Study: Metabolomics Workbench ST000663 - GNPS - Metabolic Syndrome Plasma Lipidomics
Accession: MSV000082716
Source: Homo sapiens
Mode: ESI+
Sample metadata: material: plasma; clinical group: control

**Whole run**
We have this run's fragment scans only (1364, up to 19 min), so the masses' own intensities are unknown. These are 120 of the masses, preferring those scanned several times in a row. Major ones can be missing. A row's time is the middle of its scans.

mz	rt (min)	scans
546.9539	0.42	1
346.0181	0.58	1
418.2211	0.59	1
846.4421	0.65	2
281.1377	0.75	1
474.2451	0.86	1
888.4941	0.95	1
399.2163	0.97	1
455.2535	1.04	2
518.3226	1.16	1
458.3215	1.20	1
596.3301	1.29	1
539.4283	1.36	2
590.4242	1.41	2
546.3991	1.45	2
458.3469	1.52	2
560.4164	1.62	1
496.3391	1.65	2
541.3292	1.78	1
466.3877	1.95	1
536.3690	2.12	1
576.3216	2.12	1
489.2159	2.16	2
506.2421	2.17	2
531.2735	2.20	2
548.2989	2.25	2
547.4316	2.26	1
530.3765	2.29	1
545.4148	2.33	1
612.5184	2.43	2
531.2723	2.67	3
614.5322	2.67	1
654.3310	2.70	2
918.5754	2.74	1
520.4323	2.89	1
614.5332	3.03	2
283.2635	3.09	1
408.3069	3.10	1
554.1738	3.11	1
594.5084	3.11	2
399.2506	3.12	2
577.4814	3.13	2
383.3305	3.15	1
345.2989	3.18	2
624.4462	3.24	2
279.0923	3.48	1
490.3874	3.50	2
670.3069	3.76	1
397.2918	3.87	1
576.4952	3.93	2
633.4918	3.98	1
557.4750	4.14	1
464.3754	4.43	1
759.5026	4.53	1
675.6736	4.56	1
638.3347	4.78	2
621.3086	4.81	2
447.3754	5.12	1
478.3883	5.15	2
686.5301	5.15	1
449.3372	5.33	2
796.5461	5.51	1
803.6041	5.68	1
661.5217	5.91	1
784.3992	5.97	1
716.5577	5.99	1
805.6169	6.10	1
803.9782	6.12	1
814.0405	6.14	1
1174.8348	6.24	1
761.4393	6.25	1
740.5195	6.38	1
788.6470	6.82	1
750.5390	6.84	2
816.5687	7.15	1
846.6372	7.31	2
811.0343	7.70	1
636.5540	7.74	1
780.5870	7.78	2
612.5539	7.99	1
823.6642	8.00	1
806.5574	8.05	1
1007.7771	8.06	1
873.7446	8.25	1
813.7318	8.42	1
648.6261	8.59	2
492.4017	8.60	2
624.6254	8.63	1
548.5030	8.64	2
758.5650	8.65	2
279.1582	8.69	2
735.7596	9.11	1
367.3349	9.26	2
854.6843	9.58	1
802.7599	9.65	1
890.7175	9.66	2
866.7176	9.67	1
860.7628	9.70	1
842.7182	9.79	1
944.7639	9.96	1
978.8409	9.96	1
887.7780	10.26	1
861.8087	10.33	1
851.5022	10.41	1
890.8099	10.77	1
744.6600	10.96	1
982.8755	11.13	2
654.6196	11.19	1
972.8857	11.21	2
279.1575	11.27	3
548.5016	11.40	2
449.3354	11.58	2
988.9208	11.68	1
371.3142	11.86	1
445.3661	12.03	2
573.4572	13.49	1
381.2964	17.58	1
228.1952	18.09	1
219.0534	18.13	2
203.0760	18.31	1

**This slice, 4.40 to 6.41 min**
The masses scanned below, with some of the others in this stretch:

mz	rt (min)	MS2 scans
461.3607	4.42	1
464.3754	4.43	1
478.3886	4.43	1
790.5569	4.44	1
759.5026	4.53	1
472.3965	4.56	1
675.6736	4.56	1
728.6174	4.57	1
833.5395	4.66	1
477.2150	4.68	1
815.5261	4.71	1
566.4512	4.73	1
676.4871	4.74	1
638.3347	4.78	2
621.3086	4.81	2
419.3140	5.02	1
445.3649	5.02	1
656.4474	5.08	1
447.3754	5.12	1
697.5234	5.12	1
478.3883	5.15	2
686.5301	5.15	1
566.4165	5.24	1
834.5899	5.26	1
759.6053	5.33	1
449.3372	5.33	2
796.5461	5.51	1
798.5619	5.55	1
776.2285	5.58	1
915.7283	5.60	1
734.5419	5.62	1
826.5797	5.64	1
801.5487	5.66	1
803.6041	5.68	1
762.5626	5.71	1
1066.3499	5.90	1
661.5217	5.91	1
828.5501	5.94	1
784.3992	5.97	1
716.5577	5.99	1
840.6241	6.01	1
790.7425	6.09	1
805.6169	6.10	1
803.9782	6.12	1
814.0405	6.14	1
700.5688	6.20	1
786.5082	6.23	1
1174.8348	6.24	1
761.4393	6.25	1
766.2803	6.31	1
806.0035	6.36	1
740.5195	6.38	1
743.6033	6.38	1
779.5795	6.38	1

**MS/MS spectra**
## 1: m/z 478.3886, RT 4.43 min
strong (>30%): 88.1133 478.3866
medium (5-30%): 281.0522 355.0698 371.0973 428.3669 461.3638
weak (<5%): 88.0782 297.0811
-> Ion formula probably C29H52NO4+. This ion alone may not settle the call.
Fragment ions: 478.3866: C29H52NO4+ precursor; 461.3638: C29H49O4+

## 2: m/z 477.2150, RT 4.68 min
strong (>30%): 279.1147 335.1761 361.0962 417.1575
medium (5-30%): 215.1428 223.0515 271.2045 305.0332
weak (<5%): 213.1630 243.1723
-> Ranked ion formulas (unconfirmed): C31H29N2O3+ 0.09. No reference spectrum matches.

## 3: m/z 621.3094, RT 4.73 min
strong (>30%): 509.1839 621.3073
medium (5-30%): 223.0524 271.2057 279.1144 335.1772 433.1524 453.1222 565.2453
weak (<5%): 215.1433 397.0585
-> C33H51O7P2+; most likely C33H50O7P2 as [M+H]+. No structure assigned. Likely class: Benzene and substituted derivatives.
Fragment ions: 621.3073: C33H51O7P2+ precursor; 565.2453: C29H43O7P2+; 509.1839: C25H35O7P2+; 453.1222: C21H27O7P2+; 433.1524: C19H31O7P2+; 397.0585: C17H19O7P2+; 271.2057: C19H27O+; 223.0524: C11H12O3P+; 215.1433: C15H19O+

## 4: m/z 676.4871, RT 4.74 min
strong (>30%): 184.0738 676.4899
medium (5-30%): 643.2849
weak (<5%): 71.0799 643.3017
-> C36H71NO8P+; most likely C36H70NO8P as [M+H]+. No structure assigned.
Fragment ions: 676.4899: C36H71NO8P+ precursor; 184.0738: C5H15NO4P+

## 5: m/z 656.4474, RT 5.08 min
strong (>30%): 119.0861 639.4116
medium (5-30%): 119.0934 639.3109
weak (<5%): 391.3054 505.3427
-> Low-mass fragments fit 119.0861 C9H11+. Ranked ion formulas (unconfirmed): C39H62NO7+ 0.21. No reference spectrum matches.

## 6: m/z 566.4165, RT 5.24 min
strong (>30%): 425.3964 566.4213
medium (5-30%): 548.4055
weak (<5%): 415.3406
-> Tentatively the lipid LPE 24:0 (C29H60NO7P, [M+H]+).
Fragment ions: 566.4213: C29H61NO7P+ precursor; 548.4055: C29H59NO6P+; 425.3964: C27H53O3+

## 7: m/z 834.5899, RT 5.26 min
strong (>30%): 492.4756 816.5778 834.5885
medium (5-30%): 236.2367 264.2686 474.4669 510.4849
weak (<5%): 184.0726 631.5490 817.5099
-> Composition C44H84NO13+; not identified further.
Fragment ions: 834.5885: C44H84NO13+ precursor; 631.5490: C37H75O7+; 510.4849: C32H64NO3+; 492.4756: C32H62NO2+; 474.4669: C32H60NO+; 264.2686: C18H34N+; 236.2367: C16H30N+

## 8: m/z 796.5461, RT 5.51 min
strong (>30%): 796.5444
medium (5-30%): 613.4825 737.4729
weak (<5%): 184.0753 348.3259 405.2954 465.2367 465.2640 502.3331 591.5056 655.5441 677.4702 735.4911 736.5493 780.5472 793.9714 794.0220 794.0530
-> Likely the lipid PC 34:2;O (C42H80NO9P, [M+Na]+).
Fragment ions: 796.5444: C42H80NNaO9P+ precursor; 737.4729: C39H71NaO9P+; 735.4911: C40H73NaO8P+; 465.2640: C22H42O8P+; 465.2367: C23H39NaO6P+; 184.0753: C12H10NO+

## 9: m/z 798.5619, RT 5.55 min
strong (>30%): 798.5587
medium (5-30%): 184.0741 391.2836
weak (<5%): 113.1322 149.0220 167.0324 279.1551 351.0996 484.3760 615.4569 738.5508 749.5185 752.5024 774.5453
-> Likely the lipid PC 36:4;O (C44H80NO9P, [M+H]+).
Fragment ions: 798.5587: C44H81NO9P+ precursor; 749.5185: C43H74O8P+; 615.4569: C31H68O9P+; 391.2836: C24H39O4+; 184.0741: C5H15NO4P+; 113.1322: C8H17+

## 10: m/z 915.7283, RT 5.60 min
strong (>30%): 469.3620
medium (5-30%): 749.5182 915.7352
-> Ion formula probably C58H100NaO6+. A better scan would help confirm this.

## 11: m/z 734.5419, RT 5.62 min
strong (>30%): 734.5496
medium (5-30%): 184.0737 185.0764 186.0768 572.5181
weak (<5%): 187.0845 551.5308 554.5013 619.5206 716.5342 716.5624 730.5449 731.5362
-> Ion formula probably C43H77NO6P+.
Fragment ions: 734.5496: C43H77NO6P+ precursor; 716.5342: C43H75NO5P+; 619.5206: C39H72O3P+; 184.0737: C5H15NO4P+

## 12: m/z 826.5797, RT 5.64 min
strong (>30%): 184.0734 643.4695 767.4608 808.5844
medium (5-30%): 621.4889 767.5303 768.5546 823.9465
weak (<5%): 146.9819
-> Ion formula probably C46H83NO9P+. What was isolated is the M+2 isotope of that ion.

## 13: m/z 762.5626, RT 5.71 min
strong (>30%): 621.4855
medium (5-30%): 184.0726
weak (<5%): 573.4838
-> Tentatively the lipid PS O-35:1 (C41H80NO9P, [M+H]+).
Fragment ions: 621.4855: C34H70O7P+; 184.0726: C5H15NO4P+

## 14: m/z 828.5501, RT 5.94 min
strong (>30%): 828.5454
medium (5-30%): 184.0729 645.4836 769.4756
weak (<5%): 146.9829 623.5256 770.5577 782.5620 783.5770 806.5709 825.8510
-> C46H80NNaO8P+; most likely C46H80NO8P as [M+Na]+. No structure assigned.
Fragment ions: 828.5454: C46H80NNaO8P+ precursor; 769.4756: C43H71NaO8P+; 146.9829: C2H5NaO4P+

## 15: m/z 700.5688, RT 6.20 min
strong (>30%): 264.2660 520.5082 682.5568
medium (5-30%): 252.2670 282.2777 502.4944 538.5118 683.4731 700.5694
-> Composition C40H78NO8+; not identified further. A better scan would help confirm this.

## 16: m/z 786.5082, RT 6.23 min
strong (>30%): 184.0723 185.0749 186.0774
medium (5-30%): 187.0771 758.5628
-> Ion formula probably C45H73NO8P+.
Fragment ions: 184.0723: C5H15NO4P+

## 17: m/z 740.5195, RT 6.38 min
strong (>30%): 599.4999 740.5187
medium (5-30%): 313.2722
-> Composition C41H75NO8P+; not identified further.
Fragment ions: 740.5187: C41H75NO8P+ precursor; 313.2722: C19H37O3+

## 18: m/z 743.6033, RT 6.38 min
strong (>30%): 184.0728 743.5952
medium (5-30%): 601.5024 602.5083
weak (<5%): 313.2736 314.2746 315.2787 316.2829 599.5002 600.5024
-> Lipid: SM 37:2;O2 (C42H83N2O6P, [M+H]+).
Fragment ions: 316.2829: C18H38NO3+; 315.2787: C21H35N2+; 313.2736: C19H37O3+; 184.0728: C5H15NO4P+

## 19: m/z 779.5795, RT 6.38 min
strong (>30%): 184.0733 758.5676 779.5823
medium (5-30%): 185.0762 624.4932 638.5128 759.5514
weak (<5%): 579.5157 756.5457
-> Ion formula probably C45H81NO7P+. What was isolated is the M+1 isotope of that ion.

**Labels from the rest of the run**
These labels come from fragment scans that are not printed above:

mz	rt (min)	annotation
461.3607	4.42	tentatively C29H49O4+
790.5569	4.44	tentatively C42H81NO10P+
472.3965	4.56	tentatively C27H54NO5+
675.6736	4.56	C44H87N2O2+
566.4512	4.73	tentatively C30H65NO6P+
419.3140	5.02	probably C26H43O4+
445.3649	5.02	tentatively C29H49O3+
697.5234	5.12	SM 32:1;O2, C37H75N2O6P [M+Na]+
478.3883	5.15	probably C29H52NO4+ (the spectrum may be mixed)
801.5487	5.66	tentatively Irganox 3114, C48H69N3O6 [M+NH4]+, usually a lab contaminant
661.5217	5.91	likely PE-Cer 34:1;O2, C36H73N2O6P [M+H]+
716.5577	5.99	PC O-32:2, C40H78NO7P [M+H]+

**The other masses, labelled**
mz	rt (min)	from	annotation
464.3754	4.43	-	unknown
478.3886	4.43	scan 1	tentatively C29H52NO4+
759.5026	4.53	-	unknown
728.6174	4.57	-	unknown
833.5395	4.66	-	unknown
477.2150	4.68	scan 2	unknown
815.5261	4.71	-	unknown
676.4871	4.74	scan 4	probably C36H70NO8P [M+H]+
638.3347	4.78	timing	probably [M+NH4]+ of the molecule that gives 621.3086 (C33H50O7P2)
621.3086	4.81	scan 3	probably C33H50O7P2 [M+H]+
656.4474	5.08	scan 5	unknown
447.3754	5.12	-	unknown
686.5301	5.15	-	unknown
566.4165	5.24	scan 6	tentatively LPE 24:0, C29H60NO7P [M+H]+
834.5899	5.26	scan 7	C44H84NO13+
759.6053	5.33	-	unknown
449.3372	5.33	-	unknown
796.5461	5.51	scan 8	likely PC 34:2;O, C42H80NO9P [M+Na]+
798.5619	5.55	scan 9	likely PC 36:4;O, C44H80NO9P [M+H]+
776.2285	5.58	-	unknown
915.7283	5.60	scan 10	tentatively C58H100NaO6+
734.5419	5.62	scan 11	tentatively C43H77NO6P+
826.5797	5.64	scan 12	perhaps an isotope peak of C46H83NO9P+
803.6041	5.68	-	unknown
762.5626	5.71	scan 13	tentatively PS O-35:1, C41H80NO9P [M+H]+
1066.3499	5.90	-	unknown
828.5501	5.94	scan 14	probably C46H80NO8P [M+Na]+
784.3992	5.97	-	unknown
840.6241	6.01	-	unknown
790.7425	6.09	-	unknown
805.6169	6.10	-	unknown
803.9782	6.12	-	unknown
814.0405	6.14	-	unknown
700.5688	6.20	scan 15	probably C40H78NO8+
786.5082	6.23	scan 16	tentatively C45H73NO8P+
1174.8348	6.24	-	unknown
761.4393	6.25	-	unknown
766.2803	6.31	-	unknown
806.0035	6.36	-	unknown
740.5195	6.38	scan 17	C41H75NO8P+
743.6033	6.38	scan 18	SM 37:2;O2, C42H83N2O6P [M+H]+
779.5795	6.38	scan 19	perhaps an isotope peak of C45H81NO7P+

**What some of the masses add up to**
- At 4.81 min, 2 masses probably come from one molecule, C33H50O7P2: 621.3086 [M+H]+ and 638.3347 [M+NH4]+.